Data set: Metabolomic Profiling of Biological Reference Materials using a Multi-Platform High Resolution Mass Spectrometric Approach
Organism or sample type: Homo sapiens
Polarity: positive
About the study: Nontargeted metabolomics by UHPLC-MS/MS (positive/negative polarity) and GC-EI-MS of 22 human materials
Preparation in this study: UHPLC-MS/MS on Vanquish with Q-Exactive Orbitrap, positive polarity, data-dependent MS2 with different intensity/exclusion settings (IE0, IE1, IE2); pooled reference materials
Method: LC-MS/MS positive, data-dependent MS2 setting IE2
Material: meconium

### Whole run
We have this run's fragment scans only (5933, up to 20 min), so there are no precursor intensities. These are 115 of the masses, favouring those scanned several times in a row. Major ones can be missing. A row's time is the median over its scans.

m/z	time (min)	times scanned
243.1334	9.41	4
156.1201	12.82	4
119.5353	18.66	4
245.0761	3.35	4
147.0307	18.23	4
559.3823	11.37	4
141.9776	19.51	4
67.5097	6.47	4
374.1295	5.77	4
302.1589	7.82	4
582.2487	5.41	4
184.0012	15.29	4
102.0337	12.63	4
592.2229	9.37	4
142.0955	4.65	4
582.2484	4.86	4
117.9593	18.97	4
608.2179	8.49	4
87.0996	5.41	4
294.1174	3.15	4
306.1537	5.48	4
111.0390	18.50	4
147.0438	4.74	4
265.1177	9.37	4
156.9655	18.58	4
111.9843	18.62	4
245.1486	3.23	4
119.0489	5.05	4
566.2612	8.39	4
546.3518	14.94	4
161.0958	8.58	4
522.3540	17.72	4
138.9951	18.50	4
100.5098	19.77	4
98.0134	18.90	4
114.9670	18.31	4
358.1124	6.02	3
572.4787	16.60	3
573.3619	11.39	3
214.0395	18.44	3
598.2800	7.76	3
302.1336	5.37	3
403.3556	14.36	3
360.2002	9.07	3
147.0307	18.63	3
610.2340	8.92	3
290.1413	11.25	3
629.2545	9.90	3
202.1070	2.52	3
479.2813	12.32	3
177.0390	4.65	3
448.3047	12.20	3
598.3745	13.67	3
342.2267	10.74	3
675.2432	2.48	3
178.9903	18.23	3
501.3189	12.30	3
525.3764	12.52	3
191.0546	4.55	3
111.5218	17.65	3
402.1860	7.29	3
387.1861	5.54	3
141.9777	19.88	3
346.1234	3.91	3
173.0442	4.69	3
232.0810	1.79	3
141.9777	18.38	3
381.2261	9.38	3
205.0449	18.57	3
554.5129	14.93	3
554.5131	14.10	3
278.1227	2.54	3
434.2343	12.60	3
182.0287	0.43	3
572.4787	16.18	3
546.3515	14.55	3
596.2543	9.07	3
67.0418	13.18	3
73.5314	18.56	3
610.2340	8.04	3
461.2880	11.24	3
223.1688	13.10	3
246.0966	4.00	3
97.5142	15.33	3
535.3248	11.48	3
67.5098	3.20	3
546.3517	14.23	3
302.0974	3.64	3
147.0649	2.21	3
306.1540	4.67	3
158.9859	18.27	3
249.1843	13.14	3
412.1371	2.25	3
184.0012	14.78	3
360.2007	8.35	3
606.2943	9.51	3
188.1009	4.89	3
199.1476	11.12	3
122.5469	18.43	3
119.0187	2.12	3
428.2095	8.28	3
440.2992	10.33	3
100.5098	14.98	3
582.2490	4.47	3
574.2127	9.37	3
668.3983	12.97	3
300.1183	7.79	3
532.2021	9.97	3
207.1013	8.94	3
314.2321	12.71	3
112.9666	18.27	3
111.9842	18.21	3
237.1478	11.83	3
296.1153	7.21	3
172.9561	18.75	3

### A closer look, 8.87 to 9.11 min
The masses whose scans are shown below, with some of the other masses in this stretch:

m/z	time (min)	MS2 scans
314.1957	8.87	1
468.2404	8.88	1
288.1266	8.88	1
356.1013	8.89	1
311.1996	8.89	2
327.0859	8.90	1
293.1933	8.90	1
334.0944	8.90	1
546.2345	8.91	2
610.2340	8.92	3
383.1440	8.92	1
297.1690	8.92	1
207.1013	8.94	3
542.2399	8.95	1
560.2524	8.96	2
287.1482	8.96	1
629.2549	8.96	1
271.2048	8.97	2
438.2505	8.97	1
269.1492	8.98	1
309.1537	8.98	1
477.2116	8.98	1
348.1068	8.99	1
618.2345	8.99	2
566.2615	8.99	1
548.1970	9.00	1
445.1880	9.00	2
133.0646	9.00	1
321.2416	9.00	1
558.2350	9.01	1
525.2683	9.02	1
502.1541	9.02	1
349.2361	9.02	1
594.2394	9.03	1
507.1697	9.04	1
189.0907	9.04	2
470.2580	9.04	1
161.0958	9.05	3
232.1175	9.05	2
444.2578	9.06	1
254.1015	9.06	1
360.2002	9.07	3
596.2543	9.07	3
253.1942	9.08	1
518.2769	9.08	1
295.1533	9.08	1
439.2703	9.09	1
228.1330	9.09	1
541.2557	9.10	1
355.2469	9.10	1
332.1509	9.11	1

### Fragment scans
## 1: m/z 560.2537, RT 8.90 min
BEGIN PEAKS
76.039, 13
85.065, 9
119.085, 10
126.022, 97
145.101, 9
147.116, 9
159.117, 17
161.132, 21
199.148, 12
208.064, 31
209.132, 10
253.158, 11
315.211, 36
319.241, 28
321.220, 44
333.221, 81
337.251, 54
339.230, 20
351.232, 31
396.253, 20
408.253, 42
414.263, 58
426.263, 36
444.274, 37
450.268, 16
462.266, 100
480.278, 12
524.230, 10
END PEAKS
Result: Tentative composition C26H42NO10S+. Another ion of the same compound would help confirm this.
Assigned peaks:
  524.230 C26H38NO8S+ (2 H2O lost)
  414.263 C25H36NO4+
  396.253 C25H34NO3+
  351.232 C24H31O2+
  337.251 C24H33O+
  333.221 C24H29O+
  321.220 C23H29O+
  319.241 C24H31+
  315.211 C24H27+
  253.158 C18H21O+
  209.132 C16H17+
  208.064 C7H14NO4S+
  199.148 C15H19+
  161.132 C12H17+
  159.117 C12H15+
  147.116 C11H15+
  145.101 C11H13+
  126.022 C2H8NO3S+
  119.085 C9H11+
  85.065 C5H9O+
  76.039 C2H6NO2+

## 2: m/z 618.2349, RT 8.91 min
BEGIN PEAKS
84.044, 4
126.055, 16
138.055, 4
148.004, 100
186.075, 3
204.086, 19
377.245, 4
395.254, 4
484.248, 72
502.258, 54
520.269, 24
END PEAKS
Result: Tentatively 3-Sulfocholyltaurine, CC(CCC(=O)NCCS(=O)(=O)O)C1CCC2C3C(O)CC4CC(OS(=O)(=O)O)CCC4(C)C3CC(O)C12C or a related isomer (C26H45NO10S2, [M+Na]+).
Assigned peaks:
  520.269 C26H43NNaO6S+ (H2O4S lost)
  484.248 C25H40O7S+•
  126.055 C6H8NO2+
  84.044 C4H6NO+
Structure candidates for C26H45NO10S2 [M+Na]+, most likely first:
  3-Sulfocholyltaurine, CC(CCC(=O)NCCS(=O)(=O)O)C1CCC2C3C(O)CC4CC(OS(=O)(=O)O)CCC4(C)C3CC(O)C12C 13%
  CC(CCC(=O)NCCS(=O)(=O)O)C1CCC2C3C(OS(=O)(=O)O)CC4CC(O)CCC4(C)C3CC(O)C12C 9%
  CC(CCC(=O)NCCS(=O)(=O)O)C1CCC2C3C(OS(=O)(=O)O)C(O)C4CC(O)CCC4(C)C3CCC12C 7%
  none of these 71%

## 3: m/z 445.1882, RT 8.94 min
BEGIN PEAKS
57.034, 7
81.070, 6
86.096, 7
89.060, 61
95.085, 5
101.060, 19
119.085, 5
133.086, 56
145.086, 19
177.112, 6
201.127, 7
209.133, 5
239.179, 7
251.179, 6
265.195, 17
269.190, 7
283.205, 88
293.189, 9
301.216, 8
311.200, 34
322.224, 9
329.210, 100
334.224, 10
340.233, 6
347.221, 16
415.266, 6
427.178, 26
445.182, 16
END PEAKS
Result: C21H33O8S+; most likely C21H32O8S as [M+H]+. No structure assigned. A better scan would help confirm this.
Assigned peaks:
  427.178 C21H31O7S+ (H2O lost)
  347.221 C21H31O4+ (H2O4S lost)
  301.216 C20H29O2+
  283.205 C20H27O+
  269.190 C19H25O+
  265.195 C20H25+
  251.179 C19H23+
  239.179 C18H23+
  209.133 C16H17+
  201.127 C14H17O+
  177.112 C8H17O4+
  145.086 C7H13O3+
  133.086 C6H13O3+
  119.085 C9H11+
  101.060 C5H9O2+
  95.085 C7H11+
  89.060 C4H9O2+
  81.070 C6H9+
  57.034 C3H5O+

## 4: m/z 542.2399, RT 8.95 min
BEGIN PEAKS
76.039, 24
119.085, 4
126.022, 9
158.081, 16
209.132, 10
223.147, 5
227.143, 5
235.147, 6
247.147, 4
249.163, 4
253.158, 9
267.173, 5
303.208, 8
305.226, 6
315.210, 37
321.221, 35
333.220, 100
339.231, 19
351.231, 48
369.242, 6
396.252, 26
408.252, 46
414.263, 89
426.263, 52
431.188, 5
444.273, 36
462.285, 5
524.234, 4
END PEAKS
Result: Ion formula C26H40NO9S+; adduct and structure open.
Assigned peaks:
  462.285 C26H40NO6+ (SO3 lost)
  444.273 C26H38NO5+ (H2O4S lost)
  431.188 C24H31O5S+
  414.263 C25H36NO4+
  396.252 C25H34NO3+
  369.242 C24H33O3+
  351.231 C24H31O2+
  339.231 C23H31O2+
  333.220 C24H29O+
  321.221 C23H29O+
  315.210 C24H27+
  305.226 C23H29+
  267.173 C19H23O+
  253.158 C18H21O+
  249.163 C19H21+
  247.147 C19H19+
  235.147 C18H19+
  227.143 C16H19O+
  223.147 C17H19+
  209.132 C16H17+
  158.081 C7H12NO3+
  126.022 C2H8NO3S+
  119.085 C9H11+
  76.039 C2H6NO2+

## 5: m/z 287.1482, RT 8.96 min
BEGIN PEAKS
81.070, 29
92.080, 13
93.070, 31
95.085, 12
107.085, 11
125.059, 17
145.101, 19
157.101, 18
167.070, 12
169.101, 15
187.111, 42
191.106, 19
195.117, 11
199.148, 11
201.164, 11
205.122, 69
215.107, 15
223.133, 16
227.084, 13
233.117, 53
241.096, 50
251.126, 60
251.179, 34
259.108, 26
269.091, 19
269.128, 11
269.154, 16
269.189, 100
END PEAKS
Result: Tentative composition C14H23O6+.
Assigned peaks:
  251.126 C14H19O4+ (2 H2O lost)
  233.117 C14H17O3+ (3 H2O lost)
  223.133 C13H19O3+ (CH2O2 + H2O lost)
  215.107 C14H15O2+
  205.122 C13H17O2+
  191.106 C12H15O2+
  187.111 C13H15O+
  169.101 C13H13+
  167.070 C9H11O3+
  157.101 C12H13+
  145.101 C11H13+
  125.059 C7H9O2+
  107.085 C8H11+
  95.085 C7H11+
  93.070 C7H9+
  81.070 C6H9+

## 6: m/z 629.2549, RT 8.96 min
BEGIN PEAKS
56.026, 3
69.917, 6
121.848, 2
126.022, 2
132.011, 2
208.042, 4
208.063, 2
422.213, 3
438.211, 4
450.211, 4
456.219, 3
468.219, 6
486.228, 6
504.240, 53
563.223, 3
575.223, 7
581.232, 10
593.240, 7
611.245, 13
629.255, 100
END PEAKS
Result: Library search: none. No formula scored well. Losses from the precursor: H2O to 611.245, 3 H2O to 575.223.

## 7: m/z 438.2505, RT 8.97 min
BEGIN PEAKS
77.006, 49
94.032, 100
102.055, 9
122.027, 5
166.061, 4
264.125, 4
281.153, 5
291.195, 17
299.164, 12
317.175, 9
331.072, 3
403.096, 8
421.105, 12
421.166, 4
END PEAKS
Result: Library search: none. Tentative formulas, best first: C20H40NO7S+ 0.10. Small ions: 102.055 C4H8NO2+.

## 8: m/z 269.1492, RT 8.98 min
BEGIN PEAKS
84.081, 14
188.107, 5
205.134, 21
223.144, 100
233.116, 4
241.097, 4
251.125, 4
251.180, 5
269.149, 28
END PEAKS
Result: C13H21N2O4+; most likely C13H20N2O4 as [M+H]+. No structure assigned.
Assigned peaks:
  269.149 C13H21N2O4+ (precursor)
  223.144 C12H19N2O2+ (CH2O2 lost)
  205.134 C12H17N2O+ (CH2O2 + H2O lost)
  188.107 C12H14NO+
  84.081 C5H10N+
Structure candidates for C13H20N2O4 [M+H]+, most likely first:
  C#CC1CCOC1C(=O)NCCCCC(N)C(=O)O 10%
  none of these 90%

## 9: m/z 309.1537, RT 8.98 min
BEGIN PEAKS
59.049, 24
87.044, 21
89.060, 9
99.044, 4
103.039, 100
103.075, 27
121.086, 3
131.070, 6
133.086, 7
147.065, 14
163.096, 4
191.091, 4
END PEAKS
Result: Tentative composition C13H25O8+.
Assigned peaks:
  191.091 C8H15O5+
  147.065 C6H11O4+
  133.086 C6H13O3+
  131.070 C6H11O3+
  103.075 C5H11O2+
  103.039 C4H7O3+
  99.044 C5H7O2+
  89.060 C4H9O2+
  87.044 C4H7O2+
  59.049 C3H7O+

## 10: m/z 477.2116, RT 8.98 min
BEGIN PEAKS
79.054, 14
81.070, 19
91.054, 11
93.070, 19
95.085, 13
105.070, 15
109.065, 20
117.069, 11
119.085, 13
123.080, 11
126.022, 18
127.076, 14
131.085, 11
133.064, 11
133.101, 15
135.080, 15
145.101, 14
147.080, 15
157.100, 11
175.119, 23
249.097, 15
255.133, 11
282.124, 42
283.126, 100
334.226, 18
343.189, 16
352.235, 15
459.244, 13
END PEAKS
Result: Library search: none. No formula scored well. Small ions: 145.101 C11H13+, 135.080 C9H11O+, 133.101 C10H13+, 131.085 C10H11+, 127.076 C7H11O2+, 123.080 C8H11O+, 119.085 C9H11+, 117.069 C9H9+, 109.065 C7H9O+, 105.070 C8H9+, 95.085 C7H11+, 93.070 C7H9+, 91.054 C7H7+, 81.070 C6H9+, 79.054 C6H7+.

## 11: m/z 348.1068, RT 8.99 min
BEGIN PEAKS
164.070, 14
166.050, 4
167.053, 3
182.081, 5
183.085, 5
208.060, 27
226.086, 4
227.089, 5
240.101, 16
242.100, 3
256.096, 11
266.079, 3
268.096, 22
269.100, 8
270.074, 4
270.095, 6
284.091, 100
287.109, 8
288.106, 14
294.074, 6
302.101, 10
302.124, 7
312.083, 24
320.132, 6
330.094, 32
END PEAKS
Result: C17H18NO7+; most likely C17H17NO7 as [M+H]+. No structure assigned.
Assigned peaks:
  284.091 C16H14NO4+ (CH2O2 + H2O lost)
  268.096 C16H14NO3+ (CH4O4 lost)
  256.096 C15H14NO3+ (C2H4O4 lost)
  240.101 C15H14NO2+
  208.060 C10H10NO4+
  182.081 C9H12NO3+
  166.050 C8H8NO3+
  164.070 C9H10NO2+

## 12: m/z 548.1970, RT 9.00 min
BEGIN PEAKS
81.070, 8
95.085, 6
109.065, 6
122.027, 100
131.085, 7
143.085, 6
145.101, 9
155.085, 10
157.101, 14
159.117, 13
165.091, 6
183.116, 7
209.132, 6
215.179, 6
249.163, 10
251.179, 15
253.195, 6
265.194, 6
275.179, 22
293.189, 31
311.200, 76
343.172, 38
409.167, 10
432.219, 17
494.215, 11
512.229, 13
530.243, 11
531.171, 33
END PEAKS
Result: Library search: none. Tentative formulas, best first: C27H35ClN3O5S+ 0.11. Losses from the precursor: NH3 to 531.171. Small ions: 165.091 C10H13O2+, 159.117 C12H15+, 157.101 C12H13+, 155.085 C12H11+, 145.101 C11H13+, 143.085 C11H11+, 131.085 C10H11+, 109.065 C7H9O+, 95.085 C7H11+, 81.070 C6H9+.

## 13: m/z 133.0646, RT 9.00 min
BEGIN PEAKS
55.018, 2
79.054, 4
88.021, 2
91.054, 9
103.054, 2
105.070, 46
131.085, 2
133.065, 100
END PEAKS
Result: Ion formula C9H9O+; adduct and structure open.
Assigned peaks:
  133.065 C9H9O+ (precursor)
  105.070 C8H9+ (CO lost)
  103.054 C8H7+ (CH2O lost)
  91.054 C7H7+ (C2H2O lost)
  79.054 C6H7+ (C3H2O lost)
  55.018 C3H3O+ (C6H6 lost)

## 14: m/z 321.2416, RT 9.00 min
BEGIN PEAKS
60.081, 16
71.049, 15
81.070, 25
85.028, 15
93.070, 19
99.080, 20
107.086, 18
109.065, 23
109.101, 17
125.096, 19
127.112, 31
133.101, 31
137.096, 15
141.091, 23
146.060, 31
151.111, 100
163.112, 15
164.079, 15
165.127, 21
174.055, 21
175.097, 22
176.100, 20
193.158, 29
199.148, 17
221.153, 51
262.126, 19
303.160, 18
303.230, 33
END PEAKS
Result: Ion formula C20H33O3+; adduct and structure open.
Assigned peaks:
  221.153 C14H21O2+
  193.158 C13H21O+
  165.127 C11H17O+
  163.112 C11H15O+
  151.111 C10H15O+
  141.091 C8H13O2+
  137.096 C9H13O+
  133.101 C10H13+
  127.112 C8H15O+
  125.096 C8H13O+
  109.101 C8H13+
  109.065 C7H9O+
  107.086 C8H11+
  99.080 C6H11O+
  93.070 C7H9+
  85.028 C4H5O2+
  81.070 C6H9+
  71.049 C4H7O+

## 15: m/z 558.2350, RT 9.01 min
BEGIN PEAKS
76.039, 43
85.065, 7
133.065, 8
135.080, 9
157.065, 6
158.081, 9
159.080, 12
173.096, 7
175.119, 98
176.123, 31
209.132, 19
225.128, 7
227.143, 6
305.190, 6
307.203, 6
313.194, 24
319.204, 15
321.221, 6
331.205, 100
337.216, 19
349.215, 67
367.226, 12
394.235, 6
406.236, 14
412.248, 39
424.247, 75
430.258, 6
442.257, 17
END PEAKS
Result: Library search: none. No formula scored well. Small ions: 158.081 C7H12NO3+, 135.080 C9H11O+, 85.065 C5H9O+, 76.039 C2H6NO2+.

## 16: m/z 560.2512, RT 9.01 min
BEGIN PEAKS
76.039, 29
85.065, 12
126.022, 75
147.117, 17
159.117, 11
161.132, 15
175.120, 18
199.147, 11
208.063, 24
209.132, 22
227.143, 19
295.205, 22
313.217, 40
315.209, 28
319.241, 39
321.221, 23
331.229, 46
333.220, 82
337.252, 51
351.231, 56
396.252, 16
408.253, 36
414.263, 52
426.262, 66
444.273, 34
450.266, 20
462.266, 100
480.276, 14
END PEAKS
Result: Tentative composition C26H42NO10S+. Another ion of the same compound would help confirm this.
Assigned peaks:
  414.263 C25H36NO4+
  396.252 C25H34NO3+
  351.231 C24H31O2+
  337.252 C24H33O+
  333.220 C24H29O+
  331.229 C18H35O3S+
  321.221 C23H29O+
  319.241 C24H31+
  313.217 C21H29O2+
  295.205 C21H27O+
  227.143 C16H19O+
  209.132 C16H17+
  208.063 C7H14NO4S+
  199.147 C15H19+
  161.132 C12H17+
  159.117 C12H15+
  147.117 C11H15+
  126.022 C2H8NO3S+
  85.065 C5H9O+
  76.039 C2H6NO2+

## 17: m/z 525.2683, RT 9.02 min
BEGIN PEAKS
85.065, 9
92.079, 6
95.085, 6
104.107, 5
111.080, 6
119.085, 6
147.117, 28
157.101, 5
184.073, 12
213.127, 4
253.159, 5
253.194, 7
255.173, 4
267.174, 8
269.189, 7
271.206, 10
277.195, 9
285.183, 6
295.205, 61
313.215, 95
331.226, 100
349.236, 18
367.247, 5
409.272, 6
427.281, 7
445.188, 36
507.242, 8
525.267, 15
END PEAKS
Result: Ion formula C27H41O10+; adduct and structure open.
Assigned peaks:
  525.267 C27H41O10+ (precursor)
  367.247 C21H35O5+
  349.236 C21H33O4+
  331.226 C21H31O3+
  313.215 C21H29O2+
  295.205 C21H27O+
  277.195 C21H25+
  271.206 C19H27O+
  269.189 C19H25O+
  267.174 C19H23O+
  255.173 C18H23O+
  253.194 C19H25+
  253.159 C18H21O+
  213.127 C15H17O+
  157.101 C12H13+
  147.117 C11H15+
  119.085 C9H11+
  111.080 C7H11O+
  95.085 C7H11+
  85.065 C5H9O+

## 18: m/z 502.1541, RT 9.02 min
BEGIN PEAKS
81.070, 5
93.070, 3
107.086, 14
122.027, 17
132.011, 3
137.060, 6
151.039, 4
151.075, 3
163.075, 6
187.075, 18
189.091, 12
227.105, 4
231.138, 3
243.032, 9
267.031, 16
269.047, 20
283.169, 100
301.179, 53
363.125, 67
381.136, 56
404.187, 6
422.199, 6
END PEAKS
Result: C22H32NO8S2+; most likely C22H31NO8S2 as [M+H]+. No structure assigned.
Assigned peaks:
  422.199 C22H32NO5S+ (SO3 lost)
  404.187 C22H30NO4S+ (H2O4S lost)
  381.136 C19H25O6S+
  363.125 C19H23O5S+
  301.179 C19H25O3+
  283.169 C19H23O2+
  269.047 C12H13O5S+
  243.032 C10H11O5S+
  189.091 C12H13O2+
  187.075 C12H11O2+
  163.075 C10H11O2+
  137.060 C8H9O2+
  122.027 C3H8NO2S+
  107.086 C8H11+
  81.070 C6H9+

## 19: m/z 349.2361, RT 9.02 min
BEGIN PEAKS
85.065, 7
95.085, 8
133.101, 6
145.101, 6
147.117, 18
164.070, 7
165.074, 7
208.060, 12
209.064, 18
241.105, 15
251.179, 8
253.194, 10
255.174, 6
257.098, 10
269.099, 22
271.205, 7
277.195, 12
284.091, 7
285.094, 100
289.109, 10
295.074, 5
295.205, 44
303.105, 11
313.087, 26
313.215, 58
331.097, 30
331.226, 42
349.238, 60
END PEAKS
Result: Ion formula C21H33O4+; adduct and structure open.

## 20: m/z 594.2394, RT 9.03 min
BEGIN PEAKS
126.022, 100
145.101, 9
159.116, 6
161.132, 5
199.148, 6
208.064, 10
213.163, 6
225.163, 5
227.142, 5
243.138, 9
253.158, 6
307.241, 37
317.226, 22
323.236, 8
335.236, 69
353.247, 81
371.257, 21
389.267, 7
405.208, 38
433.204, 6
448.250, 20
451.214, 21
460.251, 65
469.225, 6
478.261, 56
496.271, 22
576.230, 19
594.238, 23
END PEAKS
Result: C26H44NO10S2+; most likely C26H43NO10S2 as [M+H]+. No structure assigned.
Assigned peaks:
  594.238 C26H44NO10S2+ (precursor)
  576.230 C26H42NO9S2+ (H2O lost)
  496.271 C26H42NO6S+ (H2O4S lost)
  469.225 C24H37O7S+
  451.214 C24H35O6S+
  448.250 C25H38NO4S+
  433.204 C24H33O5S+
  405.208 C23H33O4S+
  389.267 C24H37O4+
  371.257 C24H35O3+
  353.247 C24H33O2+
  335.236 C24H31O+
  323.236 C23H31O+
  317.226 C24H29+
  307.241 C23H31+
  253.158 C18H21O+
  243.138 C16H19O2+
  227.142 C16H19O+
  225.163 C17H21+
  213.163 C16H21+
  208.064 C7H14NO4S+
  199.148 C15H19+
  161.132 C12H17+
  159.116 C12H15+
  145.101 C11H13+
  126.022 C2H8NO3S+
Structure candidates for C26H43NO10S2 [M+H]+, most likely first:
  CC(CCC(=O)NCCS(=O)(=O)O)C1CCC2C3C(=O)CC4CC(OS(=O)(=O)O)CCC4(C)C3CC(O)C12C (in silico) 7%
  CC(CCC(=O)NCCS(=O)(=O)O)C1CCC2C3C(OS(=O)(=O)O)CC4CC(=O)CCC4(C)C3CC(O)C12C (in silico) 5%
  none of these 88%

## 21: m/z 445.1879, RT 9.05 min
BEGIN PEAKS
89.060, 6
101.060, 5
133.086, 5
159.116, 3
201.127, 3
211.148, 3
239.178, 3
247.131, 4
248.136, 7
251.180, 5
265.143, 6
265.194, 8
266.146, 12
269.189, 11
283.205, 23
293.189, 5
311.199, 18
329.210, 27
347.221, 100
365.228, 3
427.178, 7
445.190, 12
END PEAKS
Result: C21H33O8S+; most likely C21H32O8S as [M+H]+. No structure assigned.
Assigned peaks:
  445.190 C21H33O8S+ (precursor)
  427.178 C21H31O7S+ (H2O lost)
  347.221 C21H31O4+ (H2O4S lost)
  283.205 C20H27O+
  269.189 C19H25O+
  265.194 C20H25+
  265.143 C15H21O4+
  251.180 C19H23+
  133.086 C6H13O3+
  101.060 C5H9O2+
  89.060 C4H9O2+

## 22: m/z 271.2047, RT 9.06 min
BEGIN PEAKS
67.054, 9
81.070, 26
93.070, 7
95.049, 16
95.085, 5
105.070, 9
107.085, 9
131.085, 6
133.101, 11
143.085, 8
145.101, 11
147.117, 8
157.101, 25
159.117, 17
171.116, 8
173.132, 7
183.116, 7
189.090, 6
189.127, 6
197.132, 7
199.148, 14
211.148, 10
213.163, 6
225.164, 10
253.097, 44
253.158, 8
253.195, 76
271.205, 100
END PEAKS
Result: Ion formula C19H27O+; adduct and structure open.
Assigned peaks:
  271.205 C19H27O+ (precursor)
  253.195 C19H25+ (H2O lost)
  225.164 C17H21+ (C2H6O lost)
  213.163 C16H21+ (C3H6O lost)
  211.148 C16H19+ (C3H8O lost)
  199.148 C15H19+ (C4H8O lost)
  197.132 C15H17+ (C4H10O lost)
  189.127 C13H17O+ (C6H10 lost)
  183.116 C14H15+ (C5H12O lost)
  173.132 C13H17+ (C6H10O lost)
  171.116 C13H15+
  159.117 C12H15+
  157.101 C12H13+
  147.117 C11H15+
  145.101 C11H13+
  143.085 C11H11+
  133.101 C10H13+
  131.085 C10H11+
  107.085 C8H11+
  105.070 C8H9+
  95.085 C7H11+
  95.049 C6H7O+
  93.070 C7H9+
  81.070 C6H9+
  67.054 C5H7+

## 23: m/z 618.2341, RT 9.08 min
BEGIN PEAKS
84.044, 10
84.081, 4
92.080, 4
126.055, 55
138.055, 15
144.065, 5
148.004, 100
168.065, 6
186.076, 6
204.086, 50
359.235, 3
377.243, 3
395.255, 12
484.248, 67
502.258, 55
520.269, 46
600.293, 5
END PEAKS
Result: Tentatively 3-Sulfocholyltaurine, CC(CCC(=O)NCCS(=O)(=O)O)C1CCC2C3C(O)CC4CC(OS(=O)(=O)O)CCC4(C)C3CC(O)C12C or a related isomer (C26H45NO10S2, [M+Na]+). Likely class: Steroids and steroid derivatives.
Assigned peaks:
  520.269 C26H43NNaO6S+ (H2O4S lost)
  484.248 C25H40O7S+•
  186.076 C8H12NO4+
  168.065 C8H10NO3+
  144.065 C6H10NO3+
  138.055 C7H8NO2+
  126.055 C6H8NO2+
  84.044 C4H6NO+
Structure candidates for C26H45NO10S2 [M+Na]+, most likely first:
  3-Sulfocholyltaurine, CC(CCC(=O)NCCS(=O)(=O)O)C1CCC2C3C(O)CC4CC(OS(=O)(=O)O)CCC4(C)C3CC(O)C12C 13%
  CC(CCC(=O)NCCS(=O)(=O)O)C1CCC2C3C(OS(=O)(=O)O)CC4CC(O)CCC4(C)C3CC(O)C12C 9%
  CC(CCC(=O)NCCS(=O)(=O)O)C1CCC2C3C(OS(=O)(=O)O)C(O)C4CC(O)CCC4(C)C3CCC12C 7%
  none of these 71%

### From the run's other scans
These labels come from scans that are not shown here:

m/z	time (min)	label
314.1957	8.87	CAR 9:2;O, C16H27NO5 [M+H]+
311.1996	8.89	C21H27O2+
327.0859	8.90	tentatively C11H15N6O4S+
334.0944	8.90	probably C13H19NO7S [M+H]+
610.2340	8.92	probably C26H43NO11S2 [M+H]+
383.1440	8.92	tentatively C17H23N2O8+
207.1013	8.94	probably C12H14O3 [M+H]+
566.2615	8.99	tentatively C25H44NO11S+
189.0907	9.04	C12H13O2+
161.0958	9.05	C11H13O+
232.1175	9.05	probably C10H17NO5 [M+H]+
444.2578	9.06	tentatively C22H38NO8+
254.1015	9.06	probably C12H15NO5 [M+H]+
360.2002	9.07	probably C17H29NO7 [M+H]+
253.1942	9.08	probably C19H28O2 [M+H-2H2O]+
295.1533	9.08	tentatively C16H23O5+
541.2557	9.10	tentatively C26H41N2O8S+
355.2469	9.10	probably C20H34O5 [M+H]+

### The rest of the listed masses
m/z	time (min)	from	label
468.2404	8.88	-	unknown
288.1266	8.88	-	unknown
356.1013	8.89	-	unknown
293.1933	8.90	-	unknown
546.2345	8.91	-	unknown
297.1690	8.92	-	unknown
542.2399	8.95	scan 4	C26H40NO9S+
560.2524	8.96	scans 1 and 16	tentatively C26H42NO10S+
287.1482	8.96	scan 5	tentatively C14H23O6+
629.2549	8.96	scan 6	unknown
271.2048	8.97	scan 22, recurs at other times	C19H27O+ (perhaps background, or a peak's tail)
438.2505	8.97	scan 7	unknown
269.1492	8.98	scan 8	probably C13H20N2O4 [M+H]+
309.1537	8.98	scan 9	tentatively C13H25O8+
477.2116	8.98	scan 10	unknown
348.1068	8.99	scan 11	probably C17H17NO7 [M+H]+
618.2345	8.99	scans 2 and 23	tentatively 3-Sulfocholyltaurine or an isomer, C26H45NO10S2 [M+Na]+
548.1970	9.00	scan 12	unknown
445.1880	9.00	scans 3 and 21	probably C21H32O8S [M+H]+
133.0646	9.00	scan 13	C9H9O+
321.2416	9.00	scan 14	C20H33O3+
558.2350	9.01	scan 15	unknown
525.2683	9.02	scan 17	C27H41O10+
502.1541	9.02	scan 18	probably C22H31NO8S2 [M+H]+
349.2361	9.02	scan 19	probably C21H33O4+
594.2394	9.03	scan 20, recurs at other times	probably C26H43NO10S2 [M+H]+ (perhaps background, or a peak's tail)
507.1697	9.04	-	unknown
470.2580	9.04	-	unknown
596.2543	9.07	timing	probably [M+H]+ of the molecule that gives 618.2345 (tentatively 3-Sulfocholyltaurine or an isomer)
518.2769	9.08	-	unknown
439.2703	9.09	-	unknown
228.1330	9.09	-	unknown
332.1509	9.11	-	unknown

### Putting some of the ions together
- At 8.99 min, 2 masses probably come from one molecule, tentatively 3-Sulfocholyltaurine or an isomer (C26H45NO10S2): 618.2345 [M+Na]+ and 596.2543 [M+H]+.